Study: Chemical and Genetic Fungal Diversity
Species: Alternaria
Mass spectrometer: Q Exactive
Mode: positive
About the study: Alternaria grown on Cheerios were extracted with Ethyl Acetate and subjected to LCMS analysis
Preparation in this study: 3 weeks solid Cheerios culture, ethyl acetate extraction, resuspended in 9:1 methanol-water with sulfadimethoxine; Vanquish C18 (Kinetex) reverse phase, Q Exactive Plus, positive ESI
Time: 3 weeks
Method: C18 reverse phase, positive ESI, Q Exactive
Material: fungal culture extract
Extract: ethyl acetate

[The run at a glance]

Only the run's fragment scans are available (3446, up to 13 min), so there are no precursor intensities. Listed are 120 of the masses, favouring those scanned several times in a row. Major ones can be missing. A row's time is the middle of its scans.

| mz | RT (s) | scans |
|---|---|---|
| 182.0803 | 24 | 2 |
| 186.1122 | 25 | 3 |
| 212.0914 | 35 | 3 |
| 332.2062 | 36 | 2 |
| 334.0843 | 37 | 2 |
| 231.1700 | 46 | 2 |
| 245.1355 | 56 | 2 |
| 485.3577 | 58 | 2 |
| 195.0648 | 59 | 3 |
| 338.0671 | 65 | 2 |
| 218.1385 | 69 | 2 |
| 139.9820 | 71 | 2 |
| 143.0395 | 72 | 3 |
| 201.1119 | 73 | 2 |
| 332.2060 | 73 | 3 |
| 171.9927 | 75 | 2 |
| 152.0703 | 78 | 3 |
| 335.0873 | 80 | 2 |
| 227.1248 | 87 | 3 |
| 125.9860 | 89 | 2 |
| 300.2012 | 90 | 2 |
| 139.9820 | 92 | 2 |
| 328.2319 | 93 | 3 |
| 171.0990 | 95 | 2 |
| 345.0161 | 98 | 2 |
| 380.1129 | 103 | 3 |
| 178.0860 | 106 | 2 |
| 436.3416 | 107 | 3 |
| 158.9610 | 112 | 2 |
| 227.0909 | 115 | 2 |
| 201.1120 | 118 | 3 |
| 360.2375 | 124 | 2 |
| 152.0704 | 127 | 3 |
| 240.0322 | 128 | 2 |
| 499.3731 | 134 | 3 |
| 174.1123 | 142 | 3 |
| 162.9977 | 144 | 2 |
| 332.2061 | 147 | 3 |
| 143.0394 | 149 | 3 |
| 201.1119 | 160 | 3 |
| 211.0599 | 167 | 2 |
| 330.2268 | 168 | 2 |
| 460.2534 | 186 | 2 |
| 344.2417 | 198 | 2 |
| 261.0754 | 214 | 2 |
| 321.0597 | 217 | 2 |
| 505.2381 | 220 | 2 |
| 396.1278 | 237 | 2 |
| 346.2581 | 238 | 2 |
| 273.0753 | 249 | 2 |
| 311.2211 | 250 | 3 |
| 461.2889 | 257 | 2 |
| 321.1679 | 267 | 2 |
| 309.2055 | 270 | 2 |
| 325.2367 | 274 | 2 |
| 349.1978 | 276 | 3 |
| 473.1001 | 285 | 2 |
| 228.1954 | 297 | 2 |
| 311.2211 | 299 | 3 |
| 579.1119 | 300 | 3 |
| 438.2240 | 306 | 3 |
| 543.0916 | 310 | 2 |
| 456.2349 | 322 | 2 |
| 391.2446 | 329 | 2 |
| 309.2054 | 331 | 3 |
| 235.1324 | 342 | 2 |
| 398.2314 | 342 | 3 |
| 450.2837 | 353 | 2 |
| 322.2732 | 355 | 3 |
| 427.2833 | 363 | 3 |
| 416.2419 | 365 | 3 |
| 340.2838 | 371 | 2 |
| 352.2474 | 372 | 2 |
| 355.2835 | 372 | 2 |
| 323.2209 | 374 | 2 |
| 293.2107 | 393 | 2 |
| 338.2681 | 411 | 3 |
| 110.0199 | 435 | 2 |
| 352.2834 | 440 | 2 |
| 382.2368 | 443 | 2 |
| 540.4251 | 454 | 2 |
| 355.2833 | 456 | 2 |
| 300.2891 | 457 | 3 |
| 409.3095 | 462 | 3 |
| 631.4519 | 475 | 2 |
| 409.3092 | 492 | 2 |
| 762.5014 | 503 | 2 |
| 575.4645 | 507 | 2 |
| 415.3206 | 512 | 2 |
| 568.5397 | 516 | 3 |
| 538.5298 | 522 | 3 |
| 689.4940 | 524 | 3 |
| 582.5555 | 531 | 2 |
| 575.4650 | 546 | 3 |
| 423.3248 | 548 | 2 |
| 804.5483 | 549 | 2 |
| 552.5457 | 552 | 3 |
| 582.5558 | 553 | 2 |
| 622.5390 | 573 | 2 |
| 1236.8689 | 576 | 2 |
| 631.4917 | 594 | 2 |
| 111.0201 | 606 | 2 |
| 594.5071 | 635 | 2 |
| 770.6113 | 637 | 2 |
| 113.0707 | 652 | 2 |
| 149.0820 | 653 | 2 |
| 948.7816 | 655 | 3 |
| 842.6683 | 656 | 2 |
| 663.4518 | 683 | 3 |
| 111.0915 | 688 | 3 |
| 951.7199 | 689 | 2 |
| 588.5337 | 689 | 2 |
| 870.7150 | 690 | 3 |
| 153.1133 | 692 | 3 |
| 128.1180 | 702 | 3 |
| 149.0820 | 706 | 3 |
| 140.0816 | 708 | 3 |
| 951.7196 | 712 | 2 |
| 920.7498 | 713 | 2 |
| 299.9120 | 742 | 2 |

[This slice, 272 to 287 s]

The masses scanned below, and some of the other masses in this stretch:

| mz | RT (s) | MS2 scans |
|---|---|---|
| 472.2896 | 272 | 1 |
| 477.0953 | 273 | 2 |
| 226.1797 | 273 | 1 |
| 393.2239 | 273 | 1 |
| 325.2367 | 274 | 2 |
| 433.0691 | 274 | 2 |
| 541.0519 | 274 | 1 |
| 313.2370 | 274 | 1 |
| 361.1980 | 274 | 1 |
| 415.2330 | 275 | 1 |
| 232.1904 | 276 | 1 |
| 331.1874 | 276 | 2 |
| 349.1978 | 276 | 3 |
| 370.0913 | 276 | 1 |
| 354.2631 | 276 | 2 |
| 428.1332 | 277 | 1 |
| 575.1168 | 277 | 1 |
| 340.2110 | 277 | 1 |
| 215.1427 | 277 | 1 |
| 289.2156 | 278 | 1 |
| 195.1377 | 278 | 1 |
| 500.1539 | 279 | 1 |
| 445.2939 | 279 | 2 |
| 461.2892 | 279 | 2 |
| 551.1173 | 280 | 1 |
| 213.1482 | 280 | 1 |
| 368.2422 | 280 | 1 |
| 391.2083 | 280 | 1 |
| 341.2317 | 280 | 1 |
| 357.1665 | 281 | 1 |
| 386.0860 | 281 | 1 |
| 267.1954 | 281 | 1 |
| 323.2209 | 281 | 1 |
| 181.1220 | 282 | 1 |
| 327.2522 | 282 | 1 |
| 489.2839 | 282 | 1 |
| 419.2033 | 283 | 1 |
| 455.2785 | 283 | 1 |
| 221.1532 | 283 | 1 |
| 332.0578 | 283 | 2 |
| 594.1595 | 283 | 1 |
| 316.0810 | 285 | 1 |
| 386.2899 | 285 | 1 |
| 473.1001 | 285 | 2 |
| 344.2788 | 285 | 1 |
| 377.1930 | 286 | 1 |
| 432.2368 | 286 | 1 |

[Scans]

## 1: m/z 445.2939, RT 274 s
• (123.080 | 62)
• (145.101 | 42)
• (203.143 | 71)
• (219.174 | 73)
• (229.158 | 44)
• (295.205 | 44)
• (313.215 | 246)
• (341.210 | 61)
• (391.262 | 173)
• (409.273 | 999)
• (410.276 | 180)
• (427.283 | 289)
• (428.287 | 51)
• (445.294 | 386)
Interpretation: The ion is C27H41O5+.
Peak formulas, by exact mass:
- 445.294: C27H41O5+ (precursor)
- 427.283: C27H39O4+ (H2O lost)
- 409.273: C27H37O3+ (2 H2O lost)
- 391.262: C27H35O2+ (3 H2O lost)
- 341.210: C22H29O3+
- 313.215: C21H29O2+
- 295.205: C21H27O+
- 229.158: C16H21O+
- 219.174: C15H23O+
- 203.143: C14H19O+
- 145.101: C11H13+
- 123.080: C8H11O+

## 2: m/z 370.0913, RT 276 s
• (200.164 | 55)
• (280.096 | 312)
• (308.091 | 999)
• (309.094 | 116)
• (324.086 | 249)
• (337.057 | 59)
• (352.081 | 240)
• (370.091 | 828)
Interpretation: The ion is C19H16NO7+.
Peak formulas, by exact mass:
- 370.091: C19H16NO7+ (precursor)
- 352.081: C19H14NO6+ (H2O lost)
- 324.086: C18H14NO5+ (CH2O2 lost)
- 308.091: C18H14NO4+ (CH2O3 lost)
- 280.096: C17H14NO3+ (C2H2O4 lost)

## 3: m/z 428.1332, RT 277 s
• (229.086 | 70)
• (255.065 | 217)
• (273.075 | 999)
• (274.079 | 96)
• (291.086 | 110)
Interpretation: The ion is C22H22NO8+.
Peak formulas, by exact mass:
- 291.086: C15H15O6+
- 273.075: C15H13O5+
- 255.065: C15H11O4+
- 229.086: C14H13O3+

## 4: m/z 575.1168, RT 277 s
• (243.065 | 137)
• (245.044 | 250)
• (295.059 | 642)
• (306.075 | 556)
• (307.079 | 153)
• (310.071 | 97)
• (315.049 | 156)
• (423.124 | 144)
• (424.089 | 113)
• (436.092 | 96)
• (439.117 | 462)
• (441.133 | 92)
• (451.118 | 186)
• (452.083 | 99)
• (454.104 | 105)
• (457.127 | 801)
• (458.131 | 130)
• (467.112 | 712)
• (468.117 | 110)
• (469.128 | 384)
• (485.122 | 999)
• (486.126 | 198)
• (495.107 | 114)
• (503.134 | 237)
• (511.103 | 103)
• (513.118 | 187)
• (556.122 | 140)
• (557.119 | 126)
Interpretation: C30H23O12+; most likely C30H22O12 as [M+H]+. No structure assigned.
Peak formulas, by exact mass:
- 513.118: C29H21O9+ (CH2O3 lost)
- 511.103: C29H19O9+ (CH2O2 + H2O lost)
- 503.134: C28H23O9+ (C2O3 lost)
- 495.107: C29H19O8+ (CH4O4 lost)
- 485.122: C28H21O8+ (C2H2O4 lost)
- 469.128: C28H21O7+
- 467.112: C28H19O7+
- 457.127: C27H21O7+
- 454.104: C27H18O7+•
- 451.118: C28H19O6+
- 441.133: C27H21O6+
- 439.117: C27H19O6+
- 315.049: C16H11O7+
- 295.059: C17H11O5+
- 245.044: C13H9O5+
- 243.065: C14H11O4+

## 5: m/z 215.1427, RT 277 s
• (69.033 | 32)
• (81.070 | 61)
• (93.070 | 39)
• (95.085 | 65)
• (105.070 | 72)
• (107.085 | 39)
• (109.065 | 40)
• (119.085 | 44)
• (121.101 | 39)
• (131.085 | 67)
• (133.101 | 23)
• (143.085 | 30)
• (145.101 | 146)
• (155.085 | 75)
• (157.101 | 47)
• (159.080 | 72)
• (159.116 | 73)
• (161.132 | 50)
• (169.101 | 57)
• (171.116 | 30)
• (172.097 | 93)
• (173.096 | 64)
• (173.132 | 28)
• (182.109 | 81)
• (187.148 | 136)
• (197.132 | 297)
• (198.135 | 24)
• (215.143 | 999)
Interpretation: The ion is C15H19O+. Class: Prenol lipids.
Peak formulas, by exact mass:
- 215.143: C15H19O+ (precursor)
- 197.132: C15H17+ (H2O lost)
- 187.148: C14H19+ (CO lost)
- 182.109: C14H14+•
- 173.132: C13H17+ (C2H2O lost)
- 173.096: C12H13O+ (C3H6 lost)
- 171.116: C13H15+ (C2H4O lost)
- 169.101: C13H13+ (C2H6O lost)
- 161.132: C12H17+ (C3H2O lost)
- 159.116: C12H15+ (C3H4O lost)
- 159.080: C11H11O+ (C4H8 lost)
- 157.101: C12H13+ (C3H6O lost)
- 155.085: C12H11+ (C3H8O lost)
- 145.101: C11H13+ (C4H6O lost)
- 143.085: C11H11+ (C4H8O lost)
- 133.101: C10H13+ (C5H6O lost)
- 131.085: C10H11+ (C5H8O lost)
- 119.085: C9H11+ (C6H8O lost)
- 109.065: C7H9O+
- 107.085: C8H11+
- 105.070: C8H9+
- 95.085: C7H11+
- 93.070: C7H9+
- 81.070: C6H9+
- 69.033: C4H5O+

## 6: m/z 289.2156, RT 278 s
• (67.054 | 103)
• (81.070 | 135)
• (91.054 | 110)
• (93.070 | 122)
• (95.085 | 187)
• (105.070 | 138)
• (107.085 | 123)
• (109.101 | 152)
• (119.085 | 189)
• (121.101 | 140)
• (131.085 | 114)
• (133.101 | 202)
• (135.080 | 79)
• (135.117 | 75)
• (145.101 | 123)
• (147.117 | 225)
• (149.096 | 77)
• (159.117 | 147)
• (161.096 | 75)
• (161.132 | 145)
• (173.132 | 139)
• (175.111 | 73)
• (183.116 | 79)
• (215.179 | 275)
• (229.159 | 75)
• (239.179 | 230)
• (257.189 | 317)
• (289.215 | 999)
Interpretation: The ion is C19H29O2+.
Peak formulas, by exact mass:
- 289.215: C19H29O2+ (precursor)
- 257.189: C18H25O+ (CH4O lost)
- 239.179: C18H23+
- 229.159: C16H21O+ (C3H8O lost)
- 215.179: C16H23+ (C3H6O2 lost)
- 175.111: C12H15O+
- 173.132: C13H17+
- 161.132: C12H17+
- 161.096: C11H13O+
- 159.117: C12H15+
- 149.096: C10H13O+
- 147.117: C11H15+
- 145.101: C11H13+
- 135.117: C10H15+
- 135.080: C9H11O+
- 133.101: C10H13+
- 131.085: C10H11+
- 119.085: C9H11+
- 109.101: C8H13+
- 107.085: C8H11+
- 105.070: C8H9+
- 95.085: C7H11+
- 93.070: C7H9+
- 91.054: C7H7+
- 81.070: C6H9+
- 67.054: C5H7+

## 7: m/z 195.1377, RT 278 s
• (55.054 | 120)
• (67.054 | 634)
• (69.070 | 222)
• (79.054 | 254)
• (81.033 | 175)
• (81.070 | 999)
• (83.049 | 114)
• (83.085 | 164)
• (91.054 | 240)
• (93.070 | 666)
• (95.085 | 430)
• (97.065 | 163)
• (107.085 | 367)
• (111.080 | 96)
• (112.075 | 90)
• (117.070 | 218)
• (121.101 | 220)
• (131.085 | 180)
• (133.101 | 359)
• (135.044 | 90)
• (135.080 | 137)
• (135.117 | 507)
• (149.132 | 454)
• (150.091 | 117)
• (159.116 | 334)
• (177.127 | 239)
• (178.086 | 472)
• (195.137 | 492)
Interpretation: The ion is C12H19O2+.
Peak formulas, by exact mass:
- 195.137: C12H19O2+ (precursor)
- 177.127: C12H17O+ (H2O lost)
- 159.116: C12H15+ (2 H2O lost)
- 149.132: C11H17+ (CH2O2 lost)
- 135.117: C10H15+ (C2H4O2 lost)
- 135.080: C9H11O+ (C3H8O lost)
- 133.101: C10H13+ (C2H6O2 lost)
- 131.085: C10H11+
- 117.070: C9H9+
- 111.080: C7H11O+ (C5H8O lost)
- 107.085: C8H11+ (C4H8O2 lost)
- 97.065: C6H9O+ (C6H10O lost)
- 95.085: C7H11+
- 93.070: C7H9+
- 91.054: C7H7+
- 83.085: C6H11+
- 83.049: C5H7O+
- 81.070: C6H9+
- 81.033: C5H5O+
- 79.054: C6H7+
- 69.070: C5H9+
- 67.054: C5H7+
- 55.054: C4H7+

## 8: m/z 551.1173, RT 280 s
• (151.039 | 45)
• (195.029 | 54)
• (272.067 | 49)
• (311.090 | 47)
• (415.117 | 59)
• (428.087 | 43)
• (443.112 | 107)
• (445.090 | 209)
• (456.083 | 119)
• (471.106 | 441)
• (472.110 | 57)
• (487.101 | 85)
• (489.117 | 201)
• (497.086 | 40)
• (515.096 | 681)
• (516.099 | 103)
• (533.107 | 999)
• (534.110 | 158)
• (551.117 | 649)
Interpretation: The ion is C28H23O12+.
Peak formulas, by exact mass:
- 551.117: C28H23O12+ (precursor)
- 533.107: C28H21O11+ (H2O lost)
- 515.096: C28H19O10+ (2 H2O lost)
- 497.086: C28H17O9+ (3 H2O lost)
- 489.117: C27H21O9+ (CH2O3 lost)
- 487.101: C27H19O9+ (CH2O2 + H2O lost)
- 471.106: C27H19O8+ (CH4O4 lost)
- 456.083: C26H16O8+•
- 445.090: C25H17O8+
- 443.112: C26H19O7+
- 415.117: C25H19O6+
- 195.029: C9H7O5+
- 151.039: C8H7O3+

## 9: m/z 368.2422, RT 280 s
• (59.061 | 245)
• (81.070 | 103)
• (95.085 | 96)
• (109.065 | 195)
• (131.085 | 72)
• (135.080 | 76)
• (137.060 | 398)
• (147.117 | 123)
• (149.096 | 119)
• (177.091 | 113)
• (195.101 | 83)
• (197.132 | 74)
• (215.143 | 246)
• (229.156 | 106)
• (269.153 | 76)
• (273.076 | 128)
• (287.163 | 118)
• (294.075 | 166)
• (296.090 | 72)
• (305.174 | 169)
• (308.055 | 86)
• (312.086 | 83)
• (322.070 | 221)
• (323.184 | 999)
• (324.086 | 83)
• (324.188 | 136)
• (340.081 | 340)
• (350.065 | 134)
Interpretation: C20H34NO5+; most likely C20H30O5 as [M+NH4]+. No structure assigned.
Peak formulas, by exact mass:
- 323.184: C18H27O5+ (C2H7N lost)
- 305.174: C18H25O4+
- 287.163: C18H23O3+
- 269.153: C18H21O2+
- 197.132: C15H17+
- 195.101: C11H15O3+
- 177.091: C11H13O2+
- 149.096: C10H13O+
- 147.117: C11H15+
- 137.060: C8H9O2+
- 135.080: C9H11O+
- 131.085: C10H11+
- 109.065: C7H9O+
- 95.085: C7H11+
- 81.070: C6H9+

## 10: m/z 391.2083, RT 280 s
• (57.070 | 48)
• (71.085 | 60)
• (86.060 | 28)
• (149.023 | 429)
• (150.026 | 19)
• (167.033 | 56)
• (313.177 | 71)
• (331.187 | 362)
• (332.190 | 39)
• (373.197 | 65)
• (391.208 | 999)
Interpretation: C20H32NaO6+; most likely C20H32O6 as [M+Na]+. No structure assigned.
Peak formulas, by exact mass:
- 391.208: C20H32NaO6+ (precursor)
- 373.197: C20H30NaO5+ (H2O lost)
- 331.187: C18H28NaO4+ (C2H4O2 lost)
- 313.177: C18H26NaO3+ (C2H6O3 lost)
- 167.033: C8H7O4+
- 149.023: C8H5O3+
- 71.085: C5H11+
- 57.070: C4H9+

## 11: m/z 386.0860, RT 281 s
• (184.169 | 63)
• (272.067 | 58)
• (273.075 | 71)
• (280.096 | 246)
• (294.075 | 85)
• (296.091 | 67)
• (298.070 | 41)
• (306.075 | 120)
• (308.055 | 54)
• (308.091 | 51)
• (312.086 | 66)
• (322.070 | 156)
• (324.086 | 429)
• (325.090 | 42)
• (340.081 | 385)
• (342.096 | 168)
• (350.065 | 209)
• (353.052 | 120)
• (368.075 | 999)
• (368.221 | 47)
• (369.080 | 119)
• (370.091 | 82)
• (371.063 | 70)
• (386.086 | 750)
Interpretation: C19H16NO8+; most likely C19H15NO8 as [M+H]+. No structure assigned.
Peak formulas, by exact mass:
- 386.086: C19H16NO8+ (precursor)
- 368.075: C19H14NO7+ (H2O lost)
- 353.052: C18H11NO7+•
- 350.065: C19H12NO6+ (2 H2O lost)
- 342.096: C18H16NO6+ (CO2 lost)
- 340.081: C18H14NO6+ (CH2O2 lost)
- 324.086: C18H14NO5+ (CH2O3 lost)
- 322.070: C18H12NO5+ (CH2O2 + H2O lost)
- 312.086: C17H14NO5+ (C2H2O3 lost)
- 308.091: C18H14NO4+ (CH2O4 lost)
- 308.055: C17H10NO5+ (C2H6O3 lost)
- 306.075: C18H12NO4+ (CH4O4 lost)
- 298.070: C16H12NO5+ (C3H4O3 lost)
- 296.091: C17H14NO4+ (C2H2O4 lost)
- 294.075: C17H12NO4+ (C2H4O4 lost)
- 280.096: C17H14NO3+
- 273.075: C15H13O5+

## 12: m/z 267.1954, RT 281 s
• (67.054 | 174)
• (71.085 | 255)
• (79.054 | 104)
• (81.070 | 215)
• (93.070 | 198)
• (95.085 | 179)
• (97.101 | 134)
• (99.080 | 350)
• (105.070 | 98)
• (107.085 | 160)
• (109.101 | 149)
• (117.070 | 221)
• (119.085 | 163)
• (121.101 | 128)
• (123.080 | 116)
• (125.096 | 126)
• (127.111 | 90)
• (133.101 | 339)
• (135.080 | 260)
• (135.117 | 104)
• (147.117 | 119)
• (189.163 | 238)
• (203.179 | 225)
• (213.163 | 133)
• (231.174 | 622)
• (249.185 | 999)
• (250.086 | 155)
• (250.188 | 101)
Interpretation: Level 3: related to FA 18:2;O, with -C2H6 (-30.0470 Da). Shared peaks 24, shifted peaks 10. Formula C16H26O3, [M+H]+. The formula is firmer than the structure.
Peak formulas, by exact mass:
- 249.185: C16H25O2+ (H2O lost)
- 231.174: C16H23O+ (2 H2O lost)
- 213.163: C16H21+ (3 H2O lost)
- 203.179: C15H23+ (CH2O2 + H2O lost)
- 147.117: C11H15+
- 135.117: C10H15+
- 135.080: C9H11O+
- 133.101: C10H13+
- 127.111: C8H15O+
- 125.096: C8H13O+
- 123.080: C8H11O+
- 119.085: C9H11+
- 117.070: C9H9+
- 109.101: C8H13+
- 107.085: C8H11+
- 105.070: C8H9+
- 99.080: C6H11O+
- 97.101: C7H13+
- 95.085: C7H11+
- 93.070: C7H9+
- 81.070: C6H9+
- 79.054: C6H7+
- 71.085: C5H11+
- 67.054: C5H7+

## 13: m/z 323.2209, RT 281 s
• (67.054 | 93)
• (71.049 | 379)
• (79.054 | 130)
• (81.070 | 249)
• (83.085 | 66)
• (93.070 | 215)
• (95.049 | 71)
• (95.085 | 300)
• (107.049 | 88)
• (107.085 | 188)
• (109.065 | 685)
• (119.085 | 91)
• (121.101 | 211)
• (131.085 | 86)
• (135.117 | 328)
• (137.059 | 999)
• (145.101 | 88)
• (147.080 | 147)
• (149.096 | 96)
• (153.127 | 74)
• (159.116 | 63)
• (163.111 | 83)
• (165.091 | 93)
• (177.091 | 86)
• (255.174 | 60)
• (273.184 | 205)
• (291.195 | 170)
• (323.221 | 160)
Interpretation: The ion is C19H31O4+.
Peak formulas, by exact mass:
- 323.221: C19H31O4+ (precursor)
- 291.195: C18H27O3+ (CH4O lost)
- 273.184: C18H25O2+
- 255.174: C18H23O+
- 177.091: C11H13O2+
- 165.091: C10H13O2+
- 163.111: C11H15O+
- 159.116: C12H15+
- 153.127: C10H17O+
- 149.096: C10H13O+
- 147.080: C10H11O+
- 145.101: C11H13+
- 137.059: C8H9O2+
- 135.117: C10H15+
- 131.085: C10H11+
- 119.085: C9H11+
- 109.065: C7H9O+
- 107.085: C8H11+
- 107.049: C7H7O+
- 95.085: C7H11+
- 95.049: C6H7O+
- 93.070: C7H9+
- 83.085: C6H11+
- 81.070: C6H9+
- 79.054: C6H7+
- 71.049: C4H7O+
- 67.054: C5H7+

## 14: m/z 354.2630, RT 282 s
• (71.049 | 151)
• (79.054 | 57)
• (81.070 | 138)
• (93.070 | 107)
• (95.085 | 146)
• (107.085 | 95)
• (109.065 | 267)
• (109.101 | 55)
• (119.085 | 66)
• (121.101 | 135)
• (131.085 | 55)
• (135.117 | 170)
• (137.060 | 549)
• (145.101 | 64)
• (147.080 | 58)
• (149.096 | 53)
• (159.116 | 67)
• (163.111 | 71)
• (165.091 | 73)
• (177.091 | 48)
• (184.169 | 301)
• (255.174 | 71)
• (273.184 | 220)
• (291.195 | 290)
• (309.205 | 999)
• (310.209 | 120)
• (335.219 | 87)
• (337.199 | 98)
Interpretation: The ion is C20H36NO4+.
Peak formulas, by exact mass:
- 309.205: C18H29O4+ (C2H7N lost)
- 291.195: C18H27O3+
- 273.184: C18H25O2+
- 255.174: C18H23O+
- 184.169: C11H22NO+
- 177.091: C11H13O2+
- 165.091: C10H13O2+
- 163.111: C11H15O+
- 159.116: C12H15+
- 149.096: C10H13O+
- 147.080: C10H11O+
- 145.101: C11H13+
- 137.060: C8H9O2+
- 135.117: C10H15+
- 131.085: C10H11+
- 119.085: C9H11+
- 109.101: C8H13+
- 109.065: C7H9O+
- 107.085: C8H11+
- 95.085: C7H11+
- 93.070: C7H9+
- 81.070: C6H9+
- 79.054: C6H7+
- 71.049: C4H7O+

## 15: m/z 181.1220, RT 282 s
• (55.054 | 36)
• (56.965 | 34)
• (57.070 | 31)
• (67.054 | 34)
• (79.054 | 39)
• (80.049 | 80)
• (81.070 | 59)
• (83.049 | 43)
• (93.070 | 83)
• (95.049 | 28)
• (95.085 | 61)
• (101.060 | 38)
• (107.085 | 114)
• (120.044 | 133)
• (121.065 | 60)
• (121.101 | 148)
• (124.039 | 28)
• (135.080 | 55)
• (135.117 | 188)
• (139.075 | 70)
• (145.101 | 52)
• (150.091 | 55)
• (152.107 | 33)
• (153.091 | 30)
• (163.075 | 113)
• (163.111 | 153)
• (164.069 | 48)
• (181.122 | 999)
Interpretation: The ion is C11H17O2+.
Peak formulas, by exact mass:
- 181.122: C11H17O2+ (precursor)
- 163.111: C11H15O+ (H2O lost)
- 153.091: C9H13O2+ (C2H4 lost)
- 145.101: C11H13+ (2 H2O lost)
- 139.075: C8H11O2+ (C3H6 lost)
- 135.117: C10H15+ (CH2O2 lost)
- 135.080: C9H11O+ (C2H6O lost)
- 121.065: C8H9O+ (C3H8O lost)
- 107.085: C8H11+ (C3H6O2 lost)
- 101.060: C5H9O2+ (C6H8 lost)
- 95.085: C7H11+ (C4H6O2 lost)
- 95.049: C6H7O+ (C5H10O lost)
- 93.070: C7H9+ (C4H8O2 lost)
- 83.049: C5H7O+ (C6H10O lost)
- 81.070: C6H9+
- 79.054: C6H7+
- 67.054: C5H7+
- 57.070: C4H9+
- 55.054: C4H7+

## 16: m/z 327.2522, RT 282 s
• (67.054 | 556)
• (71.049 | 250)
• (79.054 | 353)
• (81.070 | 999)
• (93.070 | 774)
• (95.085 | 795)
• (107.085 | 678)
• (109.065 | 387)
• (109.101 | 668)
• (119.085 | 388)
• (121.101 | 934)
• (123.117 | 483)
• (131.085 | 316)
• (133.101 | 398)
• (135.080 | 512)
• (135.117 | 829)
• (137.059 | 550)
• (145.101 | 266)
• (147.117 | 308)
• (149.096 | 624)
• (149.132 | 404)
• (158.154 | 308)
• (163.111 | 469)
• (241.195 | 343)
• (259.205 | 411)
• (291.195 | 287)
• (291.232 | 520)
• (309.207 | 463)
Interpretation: C19H35O4+; most likely C19H34O4 as [M+H]+. No structure assigned.
Peak formulas, by exact mass:
- 291.232: C19H31O2+ (2 H2O lost)
- 259.205: C18H27O+
- 241.195: C18H25+
- 163.111: C11H15O+
- 149.132: C11H17+
- 149.096: C10H13O+
- 147.117: C11H15+
- 145.101: C11H13+
- 137.059: C8H9O2+
- 135.117: C10H15+
- 135.080: C9H11O+
- 133.101: C10H13+
- 131.085: C10H11+
- 123.117: C9H15+
- 119.085: C9H11+
- 109.101: C8H13+
- 109.065: C7H9O+
- 107.085: C8H11+
- 95.085: C7H11+
- 93.070: C7H9+
- 81.070: C6H9+
- 79.054: C6H7+
- 71.049: C4H7O+
- 67.054: C5H7+

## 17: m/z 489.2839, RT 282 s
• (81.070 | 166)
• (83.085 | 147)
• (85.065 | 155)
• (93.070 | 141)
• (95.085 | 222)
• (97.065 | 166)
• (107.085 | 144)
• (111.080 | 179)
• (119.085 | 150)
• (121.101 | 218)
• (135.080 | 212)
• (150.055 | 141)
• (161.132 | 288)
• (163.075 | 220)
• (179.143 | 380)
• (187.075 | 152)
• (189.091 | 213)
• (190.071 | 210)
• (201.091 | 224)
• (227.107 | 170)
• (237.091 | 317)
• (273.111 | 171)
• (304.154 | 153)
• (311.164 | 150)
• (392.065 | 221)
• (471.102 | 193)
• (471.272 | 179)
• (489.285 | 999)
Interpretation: The ion is C28H41O7+.
Peak formulas, by exact mass:
- 489.285: C28H41O7+ (precursor)
- 471.272: C28H39O6+ (H2O lost)
- 311.164: C20H23O3+
- 273.111: C16H17O4+
- 237.091: C16H13O2+
- 227.107: C15H15O2+
- 201.091: C13H13O2+
- 189.091: C12H13O2+
- 187.075: C12H11O2+
- 179.143: C12H19O+
- 163.075: C10H11O2+
- 161.132: C12H17+
- 135.080: C9H11O+
- 119.085: C9H11+
- 111.080: C7H11O+
- 107.085: C8H11+
- 97.065: C6H9O+
- 95.085: C7H11+
- 93.070: C7H9+
- 85.065: C5H9O+
- 83.085: C6H11+
- 81.070: C6H9+

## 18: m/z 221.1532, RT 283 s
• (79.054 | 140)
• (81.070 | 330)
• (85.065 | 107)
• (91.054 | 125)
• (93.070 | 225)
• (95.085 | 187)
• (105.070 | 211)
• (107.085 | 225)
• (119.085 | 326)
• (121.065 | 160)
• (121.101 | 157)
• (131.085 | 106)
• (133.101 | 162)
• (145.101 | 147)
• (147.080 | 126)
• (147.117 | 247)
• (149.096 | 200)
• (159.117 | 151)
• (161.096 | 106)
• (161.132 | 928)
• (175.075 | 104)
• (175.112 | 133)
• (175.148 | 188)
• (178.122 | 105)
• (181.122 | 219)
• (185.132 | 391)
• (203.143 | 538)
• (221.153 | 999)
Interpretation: C14H21O2+; most likely C14H20O2 as [M+H]+. No structure assigned.
Peak formulas, by exact mass:
- 221.153: C14H21O2+ (precursor)
- 203.143: C14H19O+ (H2O lost)
- 185.132: C14H17+ (2 H2O lost)
- 181.122: C11H17O2+ (C3H4 lost)
- 175.148: C13H19+ (CH2O2 lost)
- 175.112: C12H15O+ (C2H6O lost)
- 161.132: C12H17+ (C2H4O2 lost)
- 161.096: C11H13O+ (C3H8O lost)
- 159.117: C12H15+ (C2H6O2 lost)
- 149.096: C10H13O+ (C4H8O lost)
- 147.117: C11H15+ (C3H6O2 lost)
- 147.080: C10H11O+ (C4H10O lost)
- 145.101: C11H13+ (C3H8O2 lost)
- 133.101: C10H13+ (C4H8O2 lost)
- 131.085: C10H11+ (C4H10O2 lost)
- 121.065: C8H9O+
- 119.085: C9H11+
- 107.085: C8H11+
- 105.070: C8H9+
- 95.085: C7H11+
- 93.070: C7H9+
- 91.054: C7H7+
- 85.065: C5H9O+
- 81.070: C6H9+
- 79.054: C6H7+

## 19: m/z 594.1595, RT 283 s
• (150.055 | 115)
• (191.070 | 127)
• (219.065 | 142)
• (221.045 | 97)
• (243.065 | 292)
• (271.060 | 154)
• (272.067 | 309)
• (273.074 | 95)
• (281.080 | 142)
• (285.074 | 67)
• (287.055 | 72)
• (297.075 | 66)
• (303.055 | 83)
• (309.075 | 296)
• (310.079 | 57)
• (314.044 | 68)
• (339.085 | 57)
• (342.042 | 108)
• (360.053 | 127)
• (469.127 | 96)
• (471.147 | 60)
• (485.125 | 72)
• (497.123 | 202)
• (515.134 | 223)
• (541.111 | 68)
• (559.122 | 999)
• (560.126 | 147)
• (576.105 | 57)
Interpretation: C30H28NO12+; most likely C30H24O12 as [M+NH4]+. No structure assigned.
Peak formulas, by exact mass:
- 559.122: C30H23O11+ (H2O + NH3 lost)
- 541.111: C30H21O10+ (2 H2O + NH3 lost)
- 515.134: C29H23O9+ (CH5NO3 lost)
- 497.123: C29H21O8+
- 469.127: C28H21O7+
- 339.085: C19H15O6+
- 309.075: C18H13O5+
- 303.055: C8H15O12+
- 297.075: C17H13O5+
- 287.055: C15H11O6+
- 285.074: C16H13O5+
- 281.080: C17H13O4+
- 272.067: C15H12O5+•
- 271.060: C15H11O5+
- 243.065: C14H11O4+
- 221.045: C11H9O5+
- 219.065: C12H11O4+
- 191.070: C11H11O3+
- 150.055: C8H8NO2+
Ranked candidates for C30H24O12 [M+NH4]+:
- COc1cc(O)c2c(c1)C1=C(c3c(O)c(O)cc(C)c3-c3cc(OC)cc(O)c3C(=O)O)C(=O)C(O)=CC1(C)OC2=O, p=0.20
- COc1cc(O)c2c(c1)C1=CC(=O)C3(O)Oc4c(O)cc(C)c(-c5cc(OC)cc(O)c5C(=O)O)c4C3C1(C)OC2=O (in silico), p=0.03
- something else, p=0.77

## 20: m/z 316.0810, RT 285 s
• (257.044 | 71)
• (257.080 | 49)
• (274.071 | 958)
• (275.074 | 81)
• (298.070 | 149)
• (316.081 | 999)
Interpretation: Best ion formula, uncertain: C16H14NO6+.
Peak formulas, by exact mass:
- 316.081: C16H14NO6+ (precursor)
- 298.070: C16H12NO5+ (H2O lost)
- 274.071: C14H12NO5+ (C2H2O lost)
- 257.080: C15H13O4+ (CHNO2 lost)
- 257.044: C14H9O5+ (C2H5NO lost)

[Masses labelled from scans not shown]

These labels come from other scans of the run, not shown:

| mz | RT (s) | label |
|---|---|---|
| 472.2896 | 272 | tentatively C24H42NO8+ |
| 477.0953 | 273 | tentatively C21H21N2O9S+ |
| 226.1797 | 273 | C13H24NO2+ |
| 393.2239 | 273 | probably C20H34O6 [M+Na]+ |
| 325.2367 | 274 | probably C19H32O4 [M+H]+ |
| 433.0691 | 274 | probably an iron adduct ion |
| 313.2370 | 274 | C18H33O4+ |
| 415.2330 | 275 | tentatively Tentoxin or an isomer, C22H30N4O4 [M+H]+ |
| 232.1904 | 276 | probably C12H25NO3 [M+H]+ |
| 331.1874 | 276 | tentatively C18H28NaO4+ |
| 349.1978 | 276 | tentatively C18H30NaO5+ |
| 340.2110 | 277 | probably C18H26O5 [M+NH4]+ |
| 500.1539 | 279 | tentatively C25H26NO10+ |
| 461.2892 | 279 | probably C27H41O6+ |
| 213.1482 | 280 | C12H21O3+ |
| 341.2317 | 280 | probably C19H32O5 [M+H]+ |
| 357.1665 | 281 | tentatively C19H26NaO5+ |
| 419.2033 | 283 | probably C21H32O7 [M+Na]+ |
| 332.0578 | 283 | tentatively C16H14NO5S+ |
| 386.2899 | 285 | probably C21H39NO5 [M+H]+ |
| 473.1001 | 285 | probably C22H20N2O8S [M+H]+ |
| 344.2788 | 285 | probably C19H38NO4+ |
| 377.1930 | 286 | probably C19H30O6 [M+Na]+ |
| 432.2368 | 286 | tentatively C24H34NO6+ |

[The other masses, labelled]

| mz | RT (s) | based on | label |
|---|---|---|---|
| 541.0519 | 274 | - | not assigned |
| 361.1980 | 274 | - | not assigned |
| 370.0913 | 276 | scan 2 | C19H16NO7+ |
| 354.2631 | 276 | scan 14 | C20H36NO4+ |
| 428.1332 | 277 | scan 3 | C22H22NO8+ |
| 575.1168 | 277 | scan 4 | probably C30H22O12 [M+H]+ |
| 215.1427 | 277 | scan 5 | C15H19O+ |
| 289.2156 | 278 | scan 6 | C19H29O2+ |
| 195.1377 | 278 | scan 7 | C12H19O2+ |
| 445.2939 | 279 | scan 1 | C27H41O5+ |
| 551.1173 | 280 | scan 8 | C28H23O12+ |
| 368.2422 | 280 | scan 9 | probably C20H30O5 [M+NH4]+ |
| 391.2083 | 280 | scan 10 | probably C20H32O6 [M+Na]+ |
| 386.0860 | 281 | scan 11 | probably C19H15NO8 [M+H]+ |
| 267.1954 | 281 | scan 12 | probably C16H26O3 [M+H]+ |
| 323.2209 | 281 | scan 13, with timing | probably [M+H-H2O]+ of the molecule that gives 341.2317 (C19H32O5) |
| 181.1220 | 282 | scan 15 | C11H17O2+ |
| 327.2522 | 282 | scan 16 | probably C19H34O4 [M+H]+ |
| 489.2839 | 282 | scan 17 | C28H41O7+ |
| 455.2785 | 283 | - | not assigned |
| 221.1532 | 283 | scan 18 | probably C14H20O2 [M+H]+ |
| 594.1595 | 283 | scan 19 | probably C30H24O12 [M+NH4]+ |
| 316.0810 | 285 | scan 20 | tentatively C16H14NO6+ |

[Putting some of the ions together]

- At 280 s, 2 masses probably come from one molecule, C19H32O5: 341.2317 [M+H]+ and 323.2209 [M+H-H2O]+.